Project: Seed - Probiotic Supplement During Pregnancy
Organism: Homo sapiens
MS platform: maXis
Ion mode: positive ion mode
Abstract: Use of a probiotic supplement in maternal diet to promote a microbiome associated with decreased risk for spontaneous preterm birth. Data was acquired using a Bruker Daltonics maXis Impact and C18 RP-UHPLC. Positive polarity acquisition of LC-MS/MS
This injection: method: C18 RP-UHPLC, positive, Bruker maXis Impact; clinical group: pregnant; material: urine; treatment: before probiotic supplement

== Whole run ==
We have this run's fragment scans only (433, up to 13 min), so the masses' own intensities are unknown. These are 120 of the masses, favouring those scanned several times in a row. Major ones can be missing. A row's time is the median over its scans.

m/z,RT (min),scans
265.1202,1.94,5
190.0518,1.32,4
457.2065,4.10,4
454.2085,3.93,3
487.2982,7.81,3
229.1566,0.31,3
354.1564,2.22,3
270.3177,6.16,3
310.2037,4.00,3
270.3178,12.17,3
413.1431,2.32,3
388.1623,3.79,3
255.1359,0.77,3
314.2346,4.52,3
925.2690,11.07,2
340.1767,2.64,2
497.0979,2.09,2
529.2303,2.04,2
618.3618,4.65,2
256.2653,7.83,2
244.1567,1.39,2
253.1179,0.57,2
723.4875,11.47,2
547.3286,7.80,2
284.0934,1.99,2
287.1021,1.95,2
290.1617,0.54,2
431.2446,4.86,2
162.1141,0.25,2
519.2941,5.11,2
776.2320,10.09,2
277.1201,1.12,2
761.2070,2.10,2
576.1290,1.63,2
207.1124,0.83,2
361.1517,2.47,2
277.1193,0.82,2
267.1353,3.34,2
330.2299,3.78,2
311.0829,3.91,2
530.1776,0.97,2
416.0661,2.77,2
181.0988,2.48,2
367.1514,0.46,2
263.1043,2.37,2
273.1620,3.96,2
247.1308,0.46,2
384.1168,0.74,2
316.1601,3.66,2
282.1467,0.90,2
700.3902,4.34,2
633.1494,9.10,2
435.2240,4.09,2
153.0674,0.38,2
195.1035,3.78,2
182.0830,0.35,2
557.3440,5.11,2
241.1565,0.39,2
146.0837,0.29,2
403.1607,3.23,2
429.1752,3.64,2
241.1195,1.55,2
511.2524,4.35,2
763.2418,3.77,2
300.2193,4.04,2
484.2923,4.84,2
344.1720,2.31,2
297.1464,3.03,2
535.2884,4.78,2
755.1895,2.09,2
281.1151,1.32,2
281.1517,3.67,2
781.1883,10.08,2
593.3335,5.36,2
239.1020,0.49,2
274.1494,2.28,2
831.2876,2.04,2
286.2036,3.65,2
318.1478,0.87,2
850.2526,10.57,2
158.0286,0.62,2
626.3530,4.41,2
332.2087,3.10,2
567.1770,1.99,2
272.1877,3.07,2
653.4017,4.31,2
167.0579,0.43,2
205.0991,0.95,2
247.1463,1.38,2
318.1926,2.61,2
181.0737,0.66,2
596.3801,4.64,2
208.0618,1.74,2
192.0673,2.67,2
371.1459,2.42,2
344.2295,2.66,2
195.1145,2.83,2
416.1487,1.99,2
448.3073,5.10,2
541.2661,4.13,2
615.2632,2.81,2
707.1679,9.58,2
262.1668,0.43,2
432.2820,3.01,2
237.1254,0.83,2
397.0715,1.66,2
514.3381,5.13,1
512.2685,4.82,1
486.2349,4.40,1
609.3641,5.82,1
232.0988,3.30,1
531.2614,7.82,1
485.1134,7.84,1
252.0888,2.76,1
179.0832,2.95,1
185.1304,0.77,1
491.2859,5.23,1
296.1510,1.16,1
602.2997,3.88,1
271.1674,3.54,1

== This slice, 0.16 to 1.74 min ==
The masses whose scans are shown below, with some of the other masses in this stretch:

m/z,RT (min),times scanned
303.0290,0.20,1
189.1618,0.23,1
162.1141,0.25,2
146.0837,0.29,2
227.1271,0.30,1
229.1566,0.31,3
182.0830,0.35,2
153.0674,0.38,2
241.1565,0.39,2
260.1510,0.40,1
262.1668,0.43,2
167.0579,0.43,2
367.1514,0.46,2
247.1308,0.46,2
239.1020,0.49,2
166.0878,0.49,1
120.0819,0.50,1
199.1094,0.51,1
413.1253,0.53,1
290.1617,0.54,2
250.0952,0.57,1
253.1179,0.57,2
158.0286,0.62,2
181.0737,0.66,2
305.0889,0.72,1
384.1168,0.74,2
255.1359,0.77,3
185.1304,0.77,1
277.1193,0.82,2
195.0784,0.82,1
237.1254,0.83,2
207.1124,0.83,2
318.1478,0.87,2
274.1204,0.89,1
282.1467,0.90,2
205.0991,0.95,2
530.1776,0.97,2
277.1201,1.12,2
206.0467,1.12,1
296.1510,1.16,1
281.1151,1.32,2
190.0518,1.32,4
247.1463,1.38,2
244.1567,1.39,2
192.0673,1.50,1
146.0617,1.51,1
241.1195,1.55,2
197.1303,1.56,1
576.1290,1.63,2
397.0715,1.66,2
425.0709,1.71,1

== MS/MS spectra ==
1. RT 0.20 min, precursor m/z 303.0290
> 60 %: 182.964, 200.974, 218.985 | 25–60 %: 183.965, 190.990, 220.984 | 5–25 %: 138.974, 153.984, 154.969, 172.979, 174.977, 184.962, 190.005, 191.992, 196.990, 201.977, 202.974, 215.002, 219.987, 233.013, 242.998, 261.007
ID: Reads as inorganic or metal-containing ion.

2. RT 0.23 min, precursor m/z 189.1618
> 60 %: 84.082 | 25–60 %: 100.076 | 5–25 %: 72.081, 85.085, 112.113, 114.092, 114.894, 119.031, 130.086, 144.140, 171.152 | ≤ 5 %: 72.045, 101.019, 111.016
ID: Composition C9H21N2O2+; not identified further.
Annotated peaks: 72.081: C4H10N+ loss of C5H11NO2; 84.082: C5H10N+ loss of C4H11NO2; 100.076: C5H10NO+ loss of C4H11NO; 112.113: C7H14N+ loss of C2H7NO2; 114.092: C6H12NO+ loss of C3H9NO; 130.086: C6H12NO2+ loss of C3H9N; 144.140: C8H18NO+ loss of CH3NO

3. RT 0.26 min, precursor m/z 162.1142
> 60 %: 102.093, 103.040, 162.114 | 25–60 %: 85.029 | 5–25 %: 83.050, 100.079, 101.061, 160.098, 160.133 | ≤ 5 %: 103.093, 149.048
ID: Composition C7H16NO3+; not identified further.
Annotated peaks: 83.050: C5H7O+; 85.029: C4H5O2+; 101.061: C5H9O2+ loss of C2H7NO; 102.093: C5H12NO+ loss of C2H4O2; 103.040: C4H7O3+ loss of C3H9N; 162.114: C7H16NO3+ (precursor)

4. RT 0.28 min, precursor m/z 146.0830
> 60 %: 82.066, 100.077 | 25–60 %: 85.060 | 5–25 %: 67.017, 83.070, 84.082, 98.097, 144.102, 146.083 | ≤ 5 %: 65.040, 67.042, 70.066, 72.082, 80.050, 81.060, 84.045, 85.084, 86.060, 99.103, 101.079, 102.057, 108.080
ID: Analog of threonine (CC(O)C(N)C(=O)O); mass difference +26.0157, +C2H2. 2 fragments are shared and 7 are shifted. Ion C6H12NO3+, neutral C6H11NO3. Treat the relationship as a lead only.
Annotated peaks: 70.066: C4H8N+ loss of C2H4O3; 72.082: C4H10N+ loss of C2H2O3; 82.066: C5H8N+ loss of CH2O2 + H2O; 84.045: C4H6NO+ loss of C2H6O2; 100.077: C5H10NO+ loss of CH2O2; 102.057: C4H8NO2+ loss of C2H4O; 146.083: C6H12NO3+ (precursor)

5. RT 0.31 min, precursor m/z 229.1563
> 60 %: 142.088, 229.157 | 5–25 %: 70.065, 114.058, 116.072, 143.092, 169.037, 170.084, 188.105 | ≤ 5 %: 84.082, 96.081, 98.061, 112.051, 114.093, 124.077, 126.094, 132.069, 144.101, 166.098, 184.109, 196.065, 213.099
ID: Tentatively Tmap, CC(C(=O)N1CCCC1C(=O)[O-])[N+](C)(C)C (C11H21N2O3, [M]+).
Annotated peaks: 70.065: C4H8N+ loss of C7H13NO3; 84.082: C5H10N+ loss of C6H11NO3; 96.081: C6H10N+ loss of C5H11NO3; 116.072: C5H10NO2+ loss of C6H11NO; 124.077: C7H10NO+ loss of C4H11NO2; 142.088: C7H12NO2+ loss of C4H9NO; 170.084: C8H12NO3+ loss of C3H9N; 229.157: C11H21N2O3+ (precursor)
Candidates, with the chance of each: Tmap, CC(C(=O)N1CCCC1C(=O)[O-])[N+](C)(C)C as [M]+ (0.64); C[N+](C)(C)CCC(=O)N1CCCC1C(=O)O as [M]+ (in silico) (0.03); not listed (0.33)

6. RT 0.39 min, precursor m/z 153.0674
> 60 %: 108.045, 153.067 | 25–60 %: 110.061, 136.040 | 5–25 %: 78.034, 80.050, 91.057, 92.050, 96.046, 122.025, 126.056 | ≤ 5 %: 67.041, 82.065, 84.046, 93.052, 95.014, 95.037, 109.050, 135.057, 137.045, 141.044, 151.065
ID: N1-Methyl-2-pyridone-5-carboxamide, Cn1cc(C(N)=O)ccc1=O; C7H8N2O2, [M+H]+. No standard was run. Likely class: Pyridines and derivatives.
Annotated peaks: 78.034: C5H4N+ loss of C2H5NO2; 80.050: C5H6N+ loss of C2H3NO2; 82.065: C5H8N+ loss of C2HNO2; 84.046: C4H6NO+ loss of C3H3NO; 92.050: C6H6N+ loss of CH3NO2; 95.014: C5H3O2+ loss of C2H6N2; 96.046: C5H6NO+ loss of C2H3NO; 108.045: C6H6NO+ loss of CH3NO; 110.061: C6H8NO+ loss of HNCO; 122.025: C6H4NO2+ loss of CH5N; 126.056: C6H8NO2+ loss of HCN; 135.057: C7H7N2O+ loss of H2O; 136.040: C7H6NO2+ loss of NH3
Candidates for C7H8N2O2 [M+H]+, with the chance of each: N1-Methyl-2-pyridone-5-carboxamide, Cn1cc(C(N)=O)ccc1=O (0.96); not listed (0.04)

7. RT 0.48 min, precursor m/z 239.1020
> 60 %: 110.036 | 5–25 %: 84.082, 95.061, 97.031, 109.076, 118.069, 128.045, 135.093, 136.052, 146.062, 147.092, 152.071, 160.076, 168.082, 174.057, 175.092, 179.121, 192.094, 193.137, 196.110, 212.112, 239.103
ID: C9H16N2NaO4+; most likely C9H16N2O4 as [M+Na]+. No structure assigned. This scan alone may not settle the call.
Annotated peaks: 84.082: C5H10N+ loss of C4H6NNaO4; 95.061: C5H7N2+ loss of C4H9NaO4; 109.076: C6H9N2+ loss of C3H7NaO4; 135.093: C8H11N2+; 146.062: C9H8NO+; 147.092: C9H11N2+; 152.071: C6H11NNaO2+ loss of C3H5NO2; 160.076: C8H11NNaO+ loss of CH5NO3; 239.103: C9H16N2NaO4+ (precursor)
Candidates for C9H16N2O4 [M+Na]+, with the chance of each: N-acetyltheanine, CCNC(=O)CCC(NC(C)=O)C(=O)O (0.16); not listed (0.84)

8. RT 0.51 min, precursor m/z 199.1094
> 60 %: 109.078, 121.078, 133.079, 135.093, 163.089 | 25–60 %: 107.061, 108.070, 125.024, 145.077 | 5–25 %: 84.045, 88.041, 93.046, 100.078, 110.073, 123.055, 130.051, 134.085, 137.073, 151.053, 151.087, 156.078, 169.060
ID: C9H15N2O3+; most likely C9H14N2O3 as [M+H]+. No structure assigned. Likely class: Diazines.
Annotated peaks: 84.045: C4H6NO+ loss of C5H9NO2; 88.041: C3H6NO2+ loss of C6H9NO; 93.046: C5H5N2+ loss of C4H10O3; 100.078: C5H10NO+ loss of C4H5NO2; 107.061: C6H7N2+ loss of C3H8O3; 108.070: C6H8N2+•; 109.078: C6H9N2+ loss of C3H6O3; 121.078: C7H9N2+ loss of C2H6O3; 123.055: C6H7N2O+ loss of C3H8O2; 125.024: C6H5O3+ loss of C3H10N2; 130.051: C5H8NO3+ loss of C4H7N; 133.079: C8H9N2+; 134.085: C8H10N2+•; 135.093: C8H11N2+ loss of CH2O2 + H2O; 137.073: C7H9N2O+ loss of C2H6O2; 145.077: C9H9N2+ loss of 3 H2O; 151.087: C8H11N2O+ loss of CH4O2; 163.089: C9H11N2O+ loss of 2 H2O
Candidates for C9H14N2O3 [M+H]+, with the chance of each: 2-Methyl-3-(2',3',4'-trihydroxybutyl)pyrazine, Cc1nccnc1CC(O)C(O)CO (0.36); 4-(6-methylpyrazin-2-yl)butane-1,2,3-triol, Cc1cncc(CC(O)C(O)CO)n1 (0.17); not listed (0.47)

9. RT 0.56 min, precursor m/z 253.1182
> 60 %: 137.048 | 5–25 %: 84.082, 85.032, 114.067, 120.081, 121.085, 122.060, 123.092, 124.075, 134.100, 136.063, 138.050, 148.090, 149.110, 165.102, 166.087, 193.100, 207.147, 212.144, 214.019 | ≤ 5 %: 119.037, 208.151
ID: Tentatively N,N'-Diacetyl-lysine, CC(=O)NCCCCC(NC(C)=O)C(=O)O (C10H18N2O4, [M+Na]+). This ion alone may not settle the call.
Annotated peaks: 84.082: C5H10N+ loss of C5H8NNaO4; 120.081: C8H10N+; 122.060: C5H9NNaO+ loss of C5H9NO3; 123.092: C7H11N2+ loss of C3H7NaO4; 124.075: C5H11NNaO+ loss of C5H7NO3; 137.048: C7H7NO2+•; 149.110: C9H13N2+; 165.102: C7H14N2NaO+ loss of C3H4O3; 166.087: C9H12NO2+; 193.100: C10H13N2O2+

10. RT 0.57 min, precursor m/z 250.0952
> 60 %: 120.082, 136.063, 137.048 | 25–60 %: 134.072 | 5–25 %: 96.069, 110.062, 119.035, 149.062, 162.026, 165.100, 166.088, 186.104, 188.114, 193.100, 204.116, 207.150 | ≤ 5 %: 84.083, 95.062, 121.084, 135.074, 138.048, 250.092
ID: Best ion formula, uncertain: C10H12N5O3+. This ion alone may not settle the call.
Annotated peaks: 95.062: C5H7N2+ loss of C5H5N3O3; 110.062: C6H8NO+ loss of C4H4N4O2; 120.082: C8H10N+ loss of C2H2N4O3; 134.072: C7H8N3+ loss of C3H4N2O3; 136.063: C5H6N5+ loss of C5H6O3; 137.048: C5H5N4O+ loss of C5H7NO2

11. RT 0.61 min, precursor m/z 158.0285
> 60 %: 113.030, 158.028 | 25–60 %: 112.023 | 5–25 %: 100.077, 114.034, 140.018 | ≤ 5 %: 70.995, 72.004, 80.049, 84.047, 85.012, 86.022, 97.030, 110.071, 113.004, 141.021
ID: [M+H]+ of C6H7NO2S, probably Cc1ncsc1CC(=O)O.
Annotated peaks: 112.023: C5H6NS+ loss of CH2O2; 140.018: C6H6NOS+ loss of H2O; 158.028: C6H8NO2S+ (precursor)
Candidates for C6H7NO2S [M+H]+, with the chance of each: Cc1ncsc1CC(=O)O (0.74); not listed (0.26)

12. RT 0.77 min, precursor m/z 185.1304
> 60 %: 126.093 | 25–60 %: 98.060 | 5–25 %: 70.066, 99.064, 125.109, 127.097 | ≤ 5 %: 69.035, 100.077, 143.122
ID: [M+H]+ of C9H16N2O2, probably N-[3-(2-oxopyrrolidin-1-yl)propyl]acetamide, CC(=O)NCCCN1CCCC1=O. Likely class: Pyrrolidines.
Annotated peaks: 70.066: C4H8N+ pyrrolinium (proline/pyrrolidine immonium); 98.060: C5H8NO+ loss of C4H9NO; 100.077: C5H10NO+ loss of C4H7NO; 125.109: C7H13N2+ loss of C2H4O2; 126.093: C7H12NO+ (*CCCN1CCCC1=O)
Candidates for C9H16N2O2 [M+H]+, with the chance of each: N-[3-(2-oxopyrrolidin-1-yl)propyl]acetamide, CC(=O)NCCCN1CCCC1=O (0.77); not listed (0.23)

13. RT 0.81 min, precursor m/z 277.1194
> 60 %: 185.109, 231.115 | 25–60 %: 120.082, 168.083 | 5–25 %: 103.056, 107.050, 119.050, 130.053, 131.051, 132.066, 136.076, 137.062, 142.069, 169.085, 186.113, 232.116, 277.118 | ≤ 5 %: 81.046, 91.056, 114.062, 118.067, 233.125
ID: C14H17N2O4+; most likely C14H16N2O4 as [M+H]+. No structure assigned.
Annotated peaks: 81.046: C4H5N2+ loss of C10H12O4; 91.056: C7H7+ loss of C7H10N2O4; 103.056: C8H7+ loss of C6H10N2O4; 107.050: C7H7O+ loss of C7H10N2O3; 118.067: C8H8N+ loss of C6H9NO4; 119.050: C8H7O+ loss of C6H10N2O3; 120.082: C8H10N+ loss of C6H7NO4; 131.051: C9H7O+ loss of C5H10N2O3; 132.066: C5H10NO3+ loss of C9H7NO; 136.076: C8H10NO+ loss of C6H7NO3; 168.083: C12H10N+ loss of C2H7NO4; 185.109: C12H13N2+ loss of C2H4O4; 231.115: C13H15N2O2+ loss of CH2O2; 277.118: C14H17N2O4+ (precursor)
Candidates for C14H16N2O4 [M+H]+, with the chance of each: N#CCCC(NC(Cc1ccccc1)C(=O)O)C(=O)O (in silico) (0.16); not listed (0.84)

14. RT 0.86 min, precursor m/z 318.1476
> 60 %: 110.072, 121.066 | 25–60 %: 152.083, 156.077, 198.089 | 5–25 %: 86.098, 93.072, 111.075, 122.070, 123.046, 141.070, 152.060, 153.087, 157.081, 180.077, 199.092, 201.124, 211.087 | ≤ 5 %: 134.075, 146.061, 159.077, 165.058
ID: C16H20N3O4+; most likely C16H19N3O4 as [M+H]+. No structure assigned. Likely class: Carboxylic acids and derivatives.
Annotated peaks: 86.098: C5H12N+; 93.072: C7H9+; 110.072: C5H8N3+; 121.066: C8H9O+ loss of C8H11N3O3; 123.046: C7H7O2+ loss of C9H13N3O2; 141.070: C11H9+ loss of C5H11N3O4; 146.061: C9H8NO+ loss of C7H12N2O3; 152.083: C7H10N3O+ loss of C9H10O3; 156.077: C6H10N3O2+ loss of C10H10O2; 180.077: C8H10N3O2+ loss of C8H10O2; 198.089: C8H12N3O3+ loss of C8H8O; 211.087: C13H11N2O+ loss of C3H9NO3

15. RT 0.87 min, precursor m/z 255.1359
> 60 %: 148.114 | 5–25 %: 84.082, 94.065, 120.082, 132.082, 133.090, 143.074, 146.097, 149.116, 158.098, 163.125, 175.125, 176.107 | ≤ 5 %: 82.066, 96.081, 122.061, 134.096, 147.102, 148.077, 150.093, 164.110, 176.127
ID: C12H19N2O4+; most likely C12H18N2O4 as [M+H]+. No structure assigned.
Annotated peaks: 84.082: C5H10N+ loss of C7H9NO4; 94.065: C6H8N+ loss of C6H11NO4; 96.081: C6H10N+ loss of C6H9NO4; 120.082: C8H10N+ loss of C4H9NO4; 132.082: C9H10N+ loss of C3H9NO4; 133.090: C9H11N+•; 146.097: C10H12N+ loss of C2H7NO4; 148.114: C10H14N+ loss of C2H5NO4; 158.098: C11H12N+; 163.125: C10H15N2+ loss of C2H4O4; 175.125: C11H15N2+ loss of CH4O4

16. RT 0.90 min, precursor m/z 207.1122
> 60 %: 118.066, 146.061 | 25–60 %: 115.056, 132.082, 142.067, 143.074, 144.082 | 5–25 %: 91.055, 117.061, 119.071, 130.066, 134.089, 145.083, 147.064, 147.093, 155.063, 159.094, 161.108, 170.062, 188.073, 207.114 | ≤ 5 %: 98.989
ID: Comes out with scan 12, and the two masses fit one molecule, C9H16N2O2, as [M+H]+ there and [M+Na]+ here. That would make the ion C9H16N2NaO2+.

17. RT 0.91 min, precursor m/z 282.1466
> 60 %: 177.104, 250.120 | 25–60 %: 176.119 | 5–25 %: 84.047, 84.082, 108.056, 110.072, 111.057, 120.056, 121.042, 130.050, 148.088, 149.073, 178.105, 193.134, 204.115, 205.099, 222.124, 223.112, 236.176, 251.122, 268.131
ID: C13H20N3O4+; most likely C13H19N3O4 as [M+H]+. No structure assigned.
Annotated peaks: 84.082: C5H10N+ loss of C8H10N2O4; 108.056: C5H6N3+ loss of C8H14O4; 110.072: C5H8N3+ loss of C8H12O4; 111.057: C5H7N2O+ loss of C8H13NO3; 120.056: C6H6N3+ loss of C7H14O4; 148.088: C8H10N3+ loss of C5H10O4; 149.073: C8H9N2O+ loss of C5H11NO3; 176.119: C10H14N3+ loss of C3H6O4; 177.104: C10H13N2O+ loss of C3H7NO3; 193.134: C11H17N2O+ loss of C2H3NO3; 204.115: C11H14N3O+ loss of C2H6O3; 205.099: C11H13N2O2+ loss of C2H7NO2; 250.120: C12H16N3O3+ loss of CH4O; 268.131: C12H18N3O4+ loss of CH2

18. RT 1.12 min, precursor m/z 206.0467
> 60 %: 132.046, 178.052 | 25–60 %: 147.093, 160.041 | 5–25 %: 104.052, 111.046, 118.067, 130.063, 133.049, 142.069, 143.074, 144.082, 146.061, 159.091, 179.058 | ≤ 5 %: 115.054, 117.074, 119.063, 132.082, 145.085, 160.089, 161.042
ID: [M+H]+ of C10H7NO4, probably xanthurenic acid, O=C(O)c1cc(O)c2cccc(O)c2n1.
Annotated peaks: 118.067: C8H8N+ loss of C2O4; 132.046: C8H6NO+ loss of C2H2O3; 160.041: C9H6NO2+ loss of CH2O2; 178.052: C9H8NO3+ loss of CO
Candidates for C10H7NO4 [M+H]+, with the chance of each: xanthurenic acid, O=C(O)c1cc(O)c2cccc(O)c2n1 (0.71); not listed (0.29)

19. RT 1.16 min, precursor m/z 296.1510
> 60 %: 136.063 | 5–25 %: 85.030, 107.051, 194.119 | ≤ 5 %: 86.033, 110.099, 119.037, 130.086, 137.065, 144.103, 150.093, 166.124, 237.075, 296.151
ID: Best ion formula, uncertain: C15H22NO5+. This scan alone may not settle the call. Much of the strong signal is not assigned to this ion.

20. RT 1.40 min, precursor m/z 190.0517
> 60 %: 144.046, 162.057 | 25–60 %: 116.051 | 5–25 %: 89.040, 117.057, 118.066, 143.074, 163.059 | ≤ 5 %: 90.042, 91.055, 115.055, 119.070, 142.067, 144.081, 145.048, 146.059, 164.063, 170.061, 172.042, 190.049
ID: [M+H]+ of C10H7NO3, probably Kynurenic acid, O=C(O)c1cc(=O)c2ccccc2[nH]1.
Annotated peaks: 89.040: C7H5+ loss of C3H3NO3; 116.051: C8H6N+ loss of C2H2O3; 118.066: C8H8N+ loss of C2O3; 144.046: C9H6NO+ loss of CH2O2; 162.057: C9H8NO2+ loss of CO
Candidates for C10H7NO3 [M+H]+, with the chance of each: Kynurenic acid, O=C(O)c1cc(=O)c2ccccc2[nH]1 (0.77); 8-hydroxy-2-quinolinecarboxylic acid, O=C(O)c1ccc2cccc(O)c2n1 (0.05); not listed (0.18)

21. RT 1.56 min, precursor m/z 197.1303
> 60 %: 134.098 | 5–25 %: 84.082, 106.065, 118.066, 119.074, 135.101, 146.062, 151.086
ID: Tentatively alpha-Amino-1H-pyrrole-1-hexanoic acid, NC(CCCCn1cccc1)C(=O)O (C10H16N2O2, [M+H]+).
Annotated peaks: 84.082: C5H10N+ loss of C5H7NO2; 118.066: C8H8N+; 119.074: C8H9N+•; 134.098: C9H12N+ loss of CH5NO2
Candidates for C10H16N2O2 [M+H]+, with the chance of each: alpha-Amino-1H-pyrrole-1-hexanoic acid, NC(CCCCn1cccc1)C(=O)O (0.58); 2-amino-6-(1H-pyrrol-2-yl)hexanoic acid, NC(CCCCc1ccc[nH]1)C(=O)O (0.05); not listed (0.37)

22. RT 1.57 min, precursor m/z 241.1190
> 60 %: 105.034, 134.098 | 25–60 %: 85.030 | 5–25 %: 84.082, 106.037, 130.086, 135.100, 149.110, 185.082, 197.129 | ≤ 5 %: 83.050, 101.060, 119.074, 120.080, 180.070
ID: Best ion formula, uncertain: C11H17N2O4+.
Annotated peaks: 83.050: C5H7O+ loss of C6H10N2O3; 84.082: C5H10N+ loss of C6H7NO4; 85.030: C4H5O2+ loss of C7H12N2O2; 101.060: C5H9O2+ loss of C6H8N2O2; 105.034: C7H5O+ loss of C4H12N2O3; 134.098: C9H12N+ loss of C2H5NO4; 149.110: C9H13N2+ loss of C2H4O4; 185.082: C9H13O4+ loss of C2H4N2

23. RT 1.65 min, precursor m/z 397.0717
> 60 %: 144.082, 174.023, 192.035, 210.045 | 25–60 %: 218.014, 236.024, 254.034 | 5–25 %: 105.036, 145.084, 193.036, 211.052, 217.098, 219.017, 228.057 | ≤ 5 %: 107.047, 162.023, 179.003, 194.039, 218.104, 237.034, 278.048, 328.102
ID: Ranked ion formulas (unconfirmed): C16H17N2O8S+, score 0.09. Fragments with one fitting formula: 144.082 C10H10N+.

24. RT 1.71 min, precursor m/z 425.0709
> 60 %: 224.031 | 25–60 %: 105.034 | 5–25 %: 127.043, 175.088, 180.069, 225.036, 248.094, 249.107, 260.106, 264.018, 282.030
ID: Ranked ion formulas (unconfirmed): C17H17N2O9S+, score 0.12.

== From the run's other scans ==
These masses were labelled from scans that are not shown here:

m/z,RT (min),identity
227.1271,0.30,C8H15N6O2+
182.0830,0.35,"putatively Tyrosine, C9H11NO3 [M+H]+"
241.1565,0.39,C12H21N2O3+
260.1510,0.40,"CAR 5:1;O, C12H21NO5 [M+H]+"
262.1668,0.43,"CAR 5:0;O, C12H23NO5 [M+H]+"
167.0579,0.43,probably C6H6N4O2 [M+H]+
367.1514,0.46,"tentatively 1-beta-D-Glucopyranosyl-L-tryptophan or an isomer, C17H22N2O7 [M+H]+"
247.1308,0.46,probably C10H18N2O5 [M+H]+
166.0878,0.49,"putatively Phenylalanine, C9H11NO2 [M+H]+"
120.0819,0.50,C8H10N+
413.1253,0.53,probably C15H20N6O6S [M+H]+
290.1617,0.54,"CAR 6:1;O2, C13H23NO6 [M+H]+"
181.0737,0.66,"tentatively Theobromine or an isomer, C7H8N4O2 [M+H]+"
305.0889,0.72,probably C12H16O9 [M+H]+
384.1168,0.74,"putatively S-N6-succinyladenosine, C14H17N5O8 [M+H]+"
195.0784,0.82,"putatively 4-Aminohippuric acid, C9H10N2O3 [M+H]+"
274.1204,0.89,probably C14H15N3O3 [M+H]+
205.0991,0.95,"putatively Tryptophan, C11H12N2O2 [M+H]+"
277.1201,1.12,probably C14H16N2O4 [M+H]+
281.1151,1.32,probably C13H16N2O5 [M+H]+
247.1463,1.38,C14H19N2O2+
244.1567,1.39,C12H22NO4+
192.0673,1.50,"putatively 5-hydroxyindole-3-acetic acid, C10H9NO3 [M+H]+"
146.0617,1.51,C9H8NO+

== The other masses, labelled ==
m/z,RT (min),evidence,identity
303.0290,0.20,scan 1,probably an inorganic or metal-containing ion
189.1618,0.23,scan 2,C9H21N2O2+
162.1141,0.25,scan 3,C7H16NO3+
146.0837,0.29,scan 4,C6H12NO3+
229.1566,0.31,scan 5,"tentatively Tmap, C11H21N2O3 [M]+"
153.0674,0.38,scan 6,"N1-Methyl-2-pyridone-5-carboxamide, C7H8N2O2 [M+H]+"
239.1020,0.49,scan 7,probably C9H16N2O4 [M+Na]+
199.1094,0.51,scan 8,probably C9H14N2O3 [M+H]+
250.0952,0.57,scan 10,tentatively C10H12N5O3+
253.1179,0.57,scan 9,"tentatively N,N'-Diacetyl-lysine, C10H18N2O4 [M+Na]+"
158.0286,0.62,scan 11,"likely Cc1ncsc1CC(=O)O, C6H7NO2S [M+H]+"
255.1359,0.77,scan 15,probably C12H18N2O4 [M+H]+
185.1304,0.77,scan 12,"likely N-[3-(2-oxopyrrolidin-1-yl)propyl]acetamide, C9H16N2O2 [M+H]+"
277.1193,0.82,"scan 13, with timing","probably C14H16N2O4 [M+H]+, though it may just be [M+Na]+ of the molecule that gives 255.1359 (C12H18N2O4)"
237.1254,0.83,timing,probably [M+H-H2O]+ of the molecule that gives 255.1359 (C12H18N2O4)
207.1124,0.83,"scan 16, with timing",probably [M+Na]+ of the molecule that gives 185.1304 (likely N-[3-(2-oxopyrrolidin-1-yl)propyl]acetamide)
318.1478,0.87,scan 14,probably C16H19N3O4 [M+H]+
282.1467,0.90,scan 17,probably C13H19N3O4 [M+H]+
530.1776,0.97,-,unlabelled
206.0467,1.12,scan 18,"likely xanthurenic acid, C10H7NO4 [M+H]+"
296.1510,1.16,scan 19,tentatively C15H22NO5+ (the spectrum may be mixed)
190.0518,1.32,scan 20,"likely Kynurenic acid, C10H7NO3 [M+H]+"
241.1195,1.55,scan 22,tentatively C11H17N2O4+
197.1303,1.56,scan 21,"tentatively alpha-Amino-1H-pyrrole-1-hexanoic acid, C10H16N2O2 [M+H]+"
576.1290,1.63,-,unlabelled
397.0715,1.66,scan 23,unlabelled
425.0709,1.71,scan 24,unlabelled

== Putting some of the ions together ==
- At 0.77 min, 2 masses probably come from one molecule, C12H18N2O4: 255.1359 [M+H]+ and 237.1254 [M+H-H2O]+.
- At 0.77 min, 2 masses probably come from one molecule, likely N-[3-(2-oxopyrrolidin-1-yl)propyl]acetamide (C9H16N2O2): 185.1304 [M+H]+ and 207.1124 [M+Na]+.